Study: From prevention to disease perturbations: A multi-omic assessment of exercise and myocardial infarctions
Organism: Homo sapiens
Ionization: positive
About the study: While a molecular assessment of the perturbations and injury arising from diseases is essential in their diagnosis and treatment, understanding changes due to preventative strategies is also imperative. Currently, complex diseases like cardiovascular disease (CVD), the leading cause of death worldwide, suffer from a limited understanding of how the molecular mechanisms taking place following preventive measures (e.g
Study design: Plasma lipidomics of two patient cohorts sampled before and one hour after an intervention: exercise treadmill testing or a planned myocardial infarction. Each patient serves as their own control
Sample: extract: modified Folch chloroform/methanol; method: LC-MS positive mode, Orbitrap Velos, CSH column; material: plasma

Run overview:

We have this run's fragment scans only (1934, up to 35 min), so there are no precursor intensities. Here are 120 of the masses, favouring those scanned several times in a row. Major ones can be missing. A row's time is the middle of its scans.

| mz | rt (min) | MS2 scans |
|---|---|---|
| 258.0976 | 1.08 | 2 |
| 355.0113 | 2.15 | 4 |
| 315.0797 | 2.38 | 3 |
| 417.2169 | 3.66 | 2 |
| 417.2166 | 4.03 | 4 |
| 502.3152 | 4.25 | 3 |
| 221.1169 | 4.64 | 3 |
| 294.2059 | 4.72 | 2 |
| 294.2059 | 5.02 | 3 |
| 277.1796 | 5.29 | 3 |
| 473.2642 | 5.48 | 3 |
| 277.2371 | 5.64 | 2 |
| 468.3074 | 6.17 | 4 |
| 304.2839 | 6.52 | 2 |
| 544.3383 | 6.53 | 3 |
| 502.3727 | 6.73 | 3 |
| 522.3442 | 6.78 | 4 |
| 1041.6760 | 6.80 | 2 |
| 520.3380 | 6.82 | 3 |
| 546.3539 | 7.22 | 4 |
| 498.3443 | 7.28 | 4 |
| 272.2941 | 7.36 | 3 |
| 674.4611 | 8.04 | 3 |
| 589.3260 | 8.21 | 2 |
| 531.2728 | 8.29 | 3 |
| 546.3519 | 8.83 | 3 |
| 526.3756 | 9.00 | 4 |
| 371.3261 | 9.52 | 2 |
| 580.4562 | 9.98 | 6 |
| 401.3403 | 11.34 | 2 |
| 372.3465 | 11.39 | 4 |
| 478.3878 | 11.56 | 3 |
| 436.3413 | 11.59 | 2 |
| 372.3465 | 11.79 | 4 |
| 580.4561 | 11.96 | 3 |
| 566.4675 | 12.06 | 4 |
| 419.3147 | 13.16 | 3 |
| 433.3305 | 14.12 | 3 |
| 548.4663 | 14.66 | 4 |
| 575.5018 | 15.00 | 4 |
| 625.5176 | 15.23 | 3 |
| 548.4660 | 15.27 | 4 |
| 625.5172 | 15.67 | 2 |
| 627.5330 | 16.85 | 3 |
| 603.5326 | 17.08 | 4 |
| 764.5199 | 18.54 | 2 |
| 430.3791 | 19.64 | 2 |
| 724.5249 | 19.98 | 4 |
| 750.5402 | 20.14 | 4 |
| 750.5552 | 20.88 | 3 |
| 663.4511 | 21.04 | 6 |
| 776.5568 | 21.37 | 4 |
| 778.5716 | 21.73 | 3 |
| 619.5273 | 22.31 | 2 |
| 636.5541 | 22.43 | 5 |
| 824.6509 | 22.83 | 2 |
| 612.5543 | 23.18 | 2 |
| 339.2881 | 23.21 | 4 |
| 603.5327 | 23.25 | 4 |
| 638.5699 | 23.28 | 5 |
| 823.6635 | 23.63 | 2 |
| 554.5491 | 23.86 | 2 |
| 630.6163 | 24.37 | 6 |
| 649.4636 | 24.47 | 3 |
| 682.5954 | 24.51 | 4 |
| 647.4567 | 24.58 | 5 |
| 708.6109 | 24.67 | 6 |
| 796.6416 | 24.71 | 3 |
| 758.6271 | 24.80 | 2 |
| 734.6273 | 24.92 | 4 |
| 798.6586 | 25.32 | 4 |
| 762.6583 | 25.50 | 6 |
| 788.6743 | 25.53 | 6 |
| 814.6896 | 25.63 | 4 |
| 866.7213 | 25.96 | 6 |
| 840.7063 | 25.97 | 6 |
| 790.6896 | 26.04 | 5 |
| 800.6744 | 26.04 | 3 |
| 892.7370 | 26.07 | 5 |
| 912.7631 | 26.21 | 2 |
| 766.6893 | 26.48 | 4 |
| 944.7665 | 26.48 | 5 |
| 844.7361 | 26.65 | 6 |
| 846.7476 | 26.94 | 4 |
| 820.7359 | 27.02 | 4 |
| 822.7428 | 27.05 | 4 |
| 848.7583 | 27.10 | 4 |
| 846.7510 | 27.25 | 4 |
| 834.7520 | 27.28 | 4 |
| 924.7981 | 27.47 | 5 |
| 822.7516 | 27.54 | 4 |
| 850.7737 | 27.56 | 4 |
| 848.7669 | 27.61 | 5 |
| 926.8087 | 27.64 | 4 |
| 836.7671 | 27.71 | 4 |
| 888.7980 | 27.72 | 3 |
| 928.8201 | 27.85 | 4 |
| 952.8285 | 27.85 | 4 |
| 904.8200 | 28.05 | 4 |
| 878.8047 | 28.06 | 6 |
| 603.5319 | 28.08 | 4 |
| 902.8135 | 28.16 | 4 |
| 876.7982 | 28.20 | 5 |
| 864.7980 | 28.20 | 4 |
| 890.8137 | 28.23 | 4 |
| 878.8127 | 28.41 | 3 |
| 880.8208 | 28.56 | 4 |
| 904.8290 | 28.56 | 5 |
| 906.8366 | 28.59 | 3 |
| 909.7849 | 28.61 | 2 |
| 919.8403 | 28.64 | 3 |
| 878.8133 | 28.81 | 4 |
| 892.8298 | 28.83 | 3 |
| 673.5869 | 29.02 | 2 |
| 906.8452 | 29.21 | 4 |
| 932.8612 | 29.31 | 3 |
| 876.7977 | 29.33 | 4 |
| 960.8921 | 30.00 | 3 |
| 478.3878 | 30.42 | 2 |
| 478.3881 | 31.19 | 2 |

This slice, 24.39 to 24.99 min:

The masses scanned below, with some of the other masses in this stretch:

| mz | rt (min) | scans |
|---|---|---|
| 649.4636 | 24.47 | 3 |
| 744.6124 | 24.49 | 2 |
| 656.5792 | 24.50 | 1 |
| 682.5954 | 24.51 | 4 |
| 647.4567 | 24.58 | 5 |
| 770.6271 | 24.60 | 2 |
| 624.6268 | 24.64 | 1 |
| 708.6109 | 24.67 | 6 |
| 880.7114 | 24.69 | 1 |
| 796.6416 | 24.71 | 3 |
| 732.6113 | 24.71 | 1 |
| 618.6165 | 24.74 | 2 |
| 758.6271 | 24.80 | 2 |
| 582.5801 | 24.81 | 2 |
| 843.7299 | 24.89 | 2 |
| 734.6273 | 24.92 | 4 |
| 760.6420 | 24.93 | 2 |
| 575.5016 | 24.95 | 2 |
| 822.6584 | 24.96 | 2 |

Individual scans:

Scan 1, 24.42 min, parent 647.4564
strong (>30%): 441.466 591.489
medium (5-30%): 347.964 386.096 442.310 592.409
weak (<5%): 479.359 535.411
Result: Ion formula C42H64O3P+; adduct and structure open. This scan alone may not settle the call.

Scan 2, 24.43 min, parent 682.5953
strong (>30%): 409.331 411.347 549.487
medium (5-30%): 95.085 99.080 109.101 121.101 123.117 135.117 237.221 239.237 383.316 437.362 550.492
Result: Lipid: TG 38:1 (C41H76O6, [M+NH4]+). Only the total of carbons and double bonds is known.
Peak assignments:
- m/z 95.085 C7H11+
- m/z 99.080 C6H11O+
- m/z 109.101 C8H13+
- m/z 121.101 C9H13+
- m/z 123.117 C9H15+
- m/z 135.117 C10H15+
- m/z 237.221 C16H29O+
- m/z 239.237 C16H31O+
- m/z 383.316 C23H43O4+
- m/z 409.331 C25H45O4+
- m/z 411.347 C25H47O4+
- m/z 437.362 C27H49O4+
- m/z 549.487 C35H65O4+

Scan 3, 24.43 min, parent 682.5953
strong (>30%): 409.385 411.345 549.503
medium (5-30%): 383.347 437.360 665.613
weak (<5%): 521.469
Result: Best ion formula, uncertain: C41H80NO6+.

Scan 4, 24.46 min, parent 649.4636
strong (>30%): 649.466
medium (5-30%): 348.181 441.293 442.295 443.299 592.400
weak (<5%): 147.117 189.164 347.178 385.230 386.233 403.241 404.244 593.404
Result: Best ion formula, uncertain: C42H64O3P+. The selected precursor is its M+2 isotope peak.

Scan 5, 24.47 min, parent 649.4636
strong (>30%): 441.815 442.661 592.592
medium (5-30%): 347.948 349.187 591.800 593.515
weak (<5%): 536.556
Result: Best ion formula, uncertain: C42H64O3P+. The selected precursor is its M+2 isotope peak.

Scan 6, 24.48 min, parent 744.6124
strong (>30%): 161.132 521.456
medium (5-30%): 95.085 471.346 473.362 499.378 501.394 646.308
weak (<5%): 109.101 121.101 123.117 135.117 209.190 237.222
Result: Best ion formula, uncertain: C46H82NO6+.
Peak assignments:
- m/z 95.085 C7H11+
- m/z 109.101 C8H13+
- m/z 161.132 C12H17+
- m/z 209.190 C14H25O+
- m/z 471.346 C30H47O4+
- m/z 473.362 C30H49O4+
- m/z 499.378 C32H51O4+
- m/z 501.394 C32H53O4+
- m/z 521.456 C33H61O4+

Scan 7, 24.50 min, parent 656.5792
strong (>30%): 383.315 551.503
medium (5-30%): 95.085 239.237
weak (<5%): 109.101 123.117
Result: Likely formula C39H74O6 ([M+NH4]+, ion C39H78NO6+). (p = 0.99). Class: Glycerolipids.
Peak assignments:
- m/z 95.085 C7H11+
- m/z 109.101 C8H13+
- m/z 239.237 C16H31O+
- m/z 383.315 C23H43O4+
- m/z 551.503 C35H67O4+

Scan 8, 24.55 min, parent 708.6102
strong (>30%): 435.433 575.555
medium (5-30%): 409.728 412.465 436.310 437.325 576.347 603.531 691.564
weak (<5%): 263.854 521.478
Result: Ion formula C43H82NO6+; adduct and structure open. This scan alone may not settle the call. Much of the strong signal is not assigned to this ion.

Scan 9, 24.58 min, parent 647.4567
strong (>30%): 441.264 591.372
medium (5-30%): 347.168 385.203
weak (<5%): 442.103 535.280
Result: Ion formula C42H64O3P+; adduct and structure open. This scan alone may not settle the call.

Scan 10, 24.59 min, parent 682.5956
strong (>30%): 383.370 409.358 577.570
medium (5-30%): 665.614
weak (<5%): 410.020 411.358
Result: Ion formula C41H80NO6+; adduct and structure open. This scan alone may not settle the call.

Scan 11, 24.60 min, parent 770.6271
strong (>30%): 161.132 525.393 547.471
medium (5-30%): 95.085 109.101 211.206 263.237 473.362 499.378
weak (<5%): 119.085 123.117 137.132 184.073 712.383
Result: Best ion formula, uncertain: C48H84NO6+.
Peak assignments:
- m/z 95.085 C7H11+
- m/z 109.101 C8H13+
- m/z 119.085 C9H11+
- m/z 123.117 C9H15+
- m/z 161.132 C12H17+
- m/z 211.206 C14H27O+
- m/z 263.237 C18H31O+
- m/z 473.362 C30H49O4+
- m/z 499.378 C32H51O4+
- m/z 525.393 C34H53O4+
- m/z 547.471 C35H63O4+

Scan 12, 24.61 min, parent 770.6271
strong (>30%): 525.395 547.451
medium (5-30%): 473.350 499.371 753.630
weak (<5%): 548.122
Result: Best ion formula, uncertain: C48H84NO6+. This scan alone may not settle the call. Much of the strong signal is not assigned to this ion.

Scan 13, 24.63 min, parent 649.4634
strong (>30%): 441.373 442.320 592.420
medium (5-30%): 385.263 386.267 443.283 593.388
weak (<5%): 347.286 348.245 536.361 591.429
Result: Best ion formula, uncertain: C42H64O3P+. The selected precursor is its M+2 isotope peak.

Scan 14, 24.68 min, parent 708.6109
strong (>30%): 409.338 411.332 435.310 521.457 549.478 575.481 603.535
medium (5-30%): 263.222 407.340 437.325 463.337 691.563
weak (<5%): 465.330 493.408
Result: Best ion formula, uncertain: C43H82NO6+.

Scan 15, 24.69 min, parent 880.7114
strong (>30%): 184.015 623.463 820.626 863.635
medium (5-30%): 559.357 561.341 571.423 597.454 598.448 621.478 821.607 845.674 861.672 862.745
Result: Best ion formula, uncertain: C52H99NO7P+. This scan alone may not settle the call.

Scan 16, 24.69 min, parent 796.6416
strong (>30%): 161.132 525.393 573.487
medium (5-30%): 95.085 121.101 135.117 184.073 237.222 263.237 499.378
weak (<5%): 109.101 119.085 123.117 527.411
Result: Best ion formula, uncertain: C50H86NO6+.
Peak assignments:
- m/z 95.085 C7H11+
- m/z 109.101 C8H13+
- m/z 119.085 C9H11+
- m/z 121.101 C9H13+
- m/z 123.117 C9H15+
- m/z 135.117 C10H15+
- m/z 161.132 C12H17+
- m/z 237.222 C16H29O+
- m/z 263.237 C18H31O+
- m/z 499.378 C32H51O4+
- m/z 525.393 C34H53O4+
- m/z 527.411 C34H55O4+
- m/z 573.487 C37H65O4+

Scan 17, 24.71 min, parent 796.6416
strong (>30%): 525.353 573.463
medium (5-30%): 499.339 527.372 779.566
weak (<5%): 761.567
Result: Best ion formula, uncertain: C50H86NO6+. This scan alone may not settle the call. Much of the strong signal is not assigned to this ion.

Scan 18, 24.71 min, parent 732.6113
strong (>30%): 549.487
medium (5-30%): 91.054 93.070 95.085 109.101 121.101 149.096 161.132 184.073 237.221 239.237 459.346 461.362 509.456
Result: Likely formula C45H78O6 ([M+NH4]+, ion C45H82NO6+). (p = 0.84). Class: Glycerolipids.
Peak assignments:
- m/z 91.054 C7H7+
- m/z 93.070 C7H9+
- m/z 95.085 C7H11+
- m/z 109.101 C8H13+
- m/z 121.101 C9H13+
- m/z 149.096 C10H13O+
- m/z 161.132 C12H17+
- m/z 237.221 C16H29O+
- m/z 239.237 C16H31O+
- m/z 459.346 C29H47O4+
- m/z 461.362 C29H49O4+
- m/z 509.456 C32H61O4+
- m/z 549.487 C35H65O4+

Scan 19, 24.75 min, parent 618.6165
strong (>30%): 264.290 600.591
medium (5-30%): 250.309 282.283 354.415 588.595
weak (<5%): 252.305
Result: Ion formula C41H80NO2+; adduct and structure open. This scan alone may not settle the call. Much of the strong signal is not assigned to this ion.

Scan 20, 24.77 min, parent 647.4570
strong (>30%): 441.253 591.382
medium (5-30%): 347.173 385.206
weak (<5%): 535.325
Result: Tentatively Irgafos 168, CC(C)(C)c1ccc(OP(Oc2ccc(C(C)(C)C)cc2C(C)(C)C)Oc2ccc(C(C)(C)C)cc2C(C)(C)C)c(C(C)(C)C)c1 (C42H63O3P, [M+H]+). This scan alone may not settle the call. (p = 0.65).
Peak assignments:
- m/z 441.253 C27H38O3P+
Ranked candidates for C42H63O3P [M+H]+:
- Irgafos 168, CC(C)(C)c1ccc(OP(Oc2ccc(C(C)(C)C)cc2C(C)(C)C)Oc2ccc(C(C)(C)C)cc2C(C)(C)C)c(C(C)(C)C)c1: 0.65
- tris(2,5-dibutylphenyl) phosphite, CCCCc1ccc(CCCC)c(OP(Oc2cc(CCCC)ccc2CCCC)Oc2cc(CCCC)ccc2CCCC)c1: 0.03
- none of these: 0.32

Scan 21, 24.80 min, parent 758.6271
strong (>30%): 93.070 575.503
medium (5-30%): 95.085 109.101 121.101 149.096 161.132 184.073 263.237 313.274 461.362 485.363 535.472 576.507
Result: Best ion formula, uncertain: C47H84NO6+.
Peak assignments:
- m/z 93.070 C7H9+
- m/z 95.085 C7H11+
- m/z 109.101 C8H13+
- m/z 121.101 C9H13+
- m/z 149.096 C10H13O+
- m/z 161.132 C12H17+
- m/z 263.237 C18H31O+
- m/z 313.274 C19H37O3+
- m/z 461.362 C29H49O4+
- m/z 485.363 C31H49O4+
- m/z 535.472 C34H63O4+
- m/z 575.503 C37H67O4+

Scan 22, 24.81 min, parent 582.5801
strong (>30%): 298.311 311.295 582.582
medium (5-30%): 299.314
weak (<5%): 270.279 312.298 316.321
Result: Ion formula C37H76NO3+; adduct and structure open. (p = 0.95).
Peak assignments:
- m/z 298.311 C19H40NO+
- m/z 311.295 C20H39O2+
- m/z 316.321 C19H42NO2+
- m/z 582.582 C37H76NO3+ precursor

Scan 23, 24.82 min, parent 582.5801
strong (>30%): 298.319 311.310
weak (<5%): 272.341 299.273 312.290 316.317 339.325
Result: Ion formula C37H76NO3+; adduct and structure open. This scan alone may not settle the call.

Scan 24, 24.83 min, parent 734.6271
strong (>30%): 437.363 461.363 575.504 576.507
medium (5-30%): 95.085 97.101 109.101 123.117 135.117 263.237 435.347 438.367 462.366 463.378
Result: [M+NH4]+ of TG 42:3, C45H80O6 (rule-based lipid annotation).
Peak assignments:
- m/z 95.085 C7H11+
- m/z 97.101 C7H13+
- m/z 109.101 C8H13+
- m/z 123.117 C9H15+
- m/z 135.117 C10H15+
- m/z 263.237 C18H31O+
- m/z 435.347 C27H47O4+
- m/z 437.363 C27H49O4+
- m/z 461.363 C29H49O4+
- m/z 463.378 C29H51O4+
- m/z 575.504 C37H67O4+

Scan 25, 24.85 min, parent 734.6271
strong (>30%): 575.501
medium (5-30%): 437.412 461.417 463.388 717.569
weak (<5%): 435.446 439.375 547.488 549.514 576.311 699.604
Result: Best ion formula, uncertain: C45H84NO6+. (p = 0.76).
Peak assignments:
- m/z 575.501 C37H67O4+

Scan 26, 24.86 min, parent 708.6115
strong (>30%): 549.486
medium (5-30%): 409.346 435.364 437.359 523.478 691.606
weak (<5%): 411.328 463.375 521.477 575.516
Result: Best ion formula, uncertain: C43H82NO6+.
Peak assignments:
- m/z 549.486 C35H65O4+

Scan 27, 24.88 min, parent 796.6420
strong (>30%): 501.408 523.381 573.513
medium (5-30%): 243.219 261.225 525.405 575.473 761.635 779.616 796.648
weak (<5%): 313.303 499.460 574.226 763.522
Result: Best ion formula, uncertain: C50H86NO6+. This scan alone may not settle the call. (p = 0.88).
Peak assignments:
- m/z 573.513 C37H67NO3+•
- m/z 779.616 C50H83O6+ loss of NH3
- m/z 796.648 C50H86NO6+ precursor

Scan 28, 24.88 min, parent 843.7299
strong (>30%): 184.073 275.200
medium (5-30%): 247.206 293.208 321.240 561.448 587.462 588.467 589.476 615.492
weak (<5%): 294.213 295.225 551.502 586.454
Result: SM 44:1;O2, C49H99N2O6P, [M+H]+; sphingomyelin by its class-specific fragments.
Peak assignments:
- m/z 184.073 C5H15NO4P+
- m/z 247.206 C17H27O+
- m/z 275.200 C18H27O2+
- m/z 295.225 C18H31O3+

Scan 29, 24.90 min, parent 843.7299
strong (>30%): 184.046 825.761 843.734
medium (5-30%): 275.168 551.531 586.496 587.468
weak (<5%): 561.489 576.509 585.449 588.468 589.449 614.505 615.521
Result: Best ion formula, uncertain: C49H100N2O6P+. This scan alone may not settle the call.

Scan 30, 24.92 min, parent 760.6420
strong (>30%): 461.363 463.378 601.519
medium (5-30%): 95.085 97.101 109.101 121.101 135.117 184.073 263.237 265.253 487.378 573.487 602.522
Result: Level 3: TG 44:4 | C47H82O6 | [M+NH4]+.
Peak assignments:
- m/z 95.085 C7H11+
- m/z 97.101 C7H13+
- m/z 109.101 C8H13+
- m/z 121.101 C9H13+
- m/z 135.117 C10H15+
- m/z 263.237 C18H31O+
- m/z 265.253 C18H33O+
- m/z 461.363 C29H49O4+
- m/z 463.378 C29H51O4+
- m/z 487.378 C31H51O4+
- m/z 573.487 C37H65O4+
- m/z 601.519 C39H69O4+

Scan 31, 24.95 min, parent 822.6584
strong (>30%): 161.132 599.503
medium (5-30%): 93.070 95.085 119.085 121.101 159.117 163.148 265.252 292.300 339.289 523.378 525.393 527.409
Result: Best ion formula, uncertain: C52H88NO6+.
Peak assignments:
- m/z 93.070 C7H9+
- m/z 95.085 C7H11+
- m/z 119.085 C9H11+
- m/z 121.101 C9H13+
- m/z 159.117 C12H15+
- m/z 161.132 C12H17+
- m/z 163.148 C12H19+
- m/z 265.252 C18H33O+
- m/z 292.300 C20H38N+
- m/z 339.289 C21H39O3+
- m/z 523.378 C34H51O4+
- m/z 525.393 C34H53O4+
- m/z 527.409 C34H55O4+
- m/z 599.503 C39H67O4+

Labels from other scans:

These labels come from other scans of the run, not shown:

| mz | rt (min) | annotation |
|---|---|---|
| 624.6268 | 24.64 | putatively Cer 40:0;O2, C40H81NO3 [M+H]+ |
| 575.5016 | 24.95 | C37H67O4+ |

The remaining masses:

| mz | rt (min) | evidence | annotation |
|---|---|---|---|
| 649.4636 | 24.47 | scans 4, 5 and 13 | perhaps an isotope peak of C42H64O3P+ |
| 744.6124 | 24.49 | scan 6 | tentatively C46H82NO6+ |
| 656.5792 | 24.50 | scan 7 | probably C39H74O6 [M+NH4]+ |
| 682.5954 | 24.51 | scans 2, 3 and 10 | TG 38:1, C41H76O6 [M+NH4]+ |
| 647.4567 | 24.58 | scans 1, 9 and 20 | tentatively Irgafos 168, C42H63O3P [M+H]+, usually a lab contaminant |
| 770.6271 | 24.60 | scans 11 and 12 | tentatively C48H84NO6+ |
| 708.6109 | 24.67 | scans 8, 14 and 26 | probably C43H82NO6+ (the spectrum may be mixed) |
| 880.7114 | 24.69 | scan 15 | tentatively C52H99NO7P+ |
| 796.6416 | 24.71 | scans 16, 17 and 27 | tentatively C50H86NO6+ |
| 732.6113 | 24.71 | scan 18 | probably C45H78O6 [M+NH4]+ |
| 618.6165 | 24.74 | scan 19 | probably C41H80NO2+ (the spectrum may be mixed) |
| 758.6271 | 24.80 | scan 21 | tentatively C47H84NO6+ |
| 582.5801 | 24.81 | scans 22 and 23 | C37H76NO3+ |
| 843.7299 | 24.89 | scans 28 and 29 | SM 44:1;O2, C49H99N2O6P [M+H]+ |
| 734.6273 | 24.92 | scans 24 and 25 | TG 42:3, C45H80O6 [M+NH4]+ |
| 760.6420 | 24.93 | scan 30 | TG 44:4, C47H82O6 [M+NH4]+ |
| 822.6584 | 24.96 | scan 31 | tentatively C52H88NO6+ |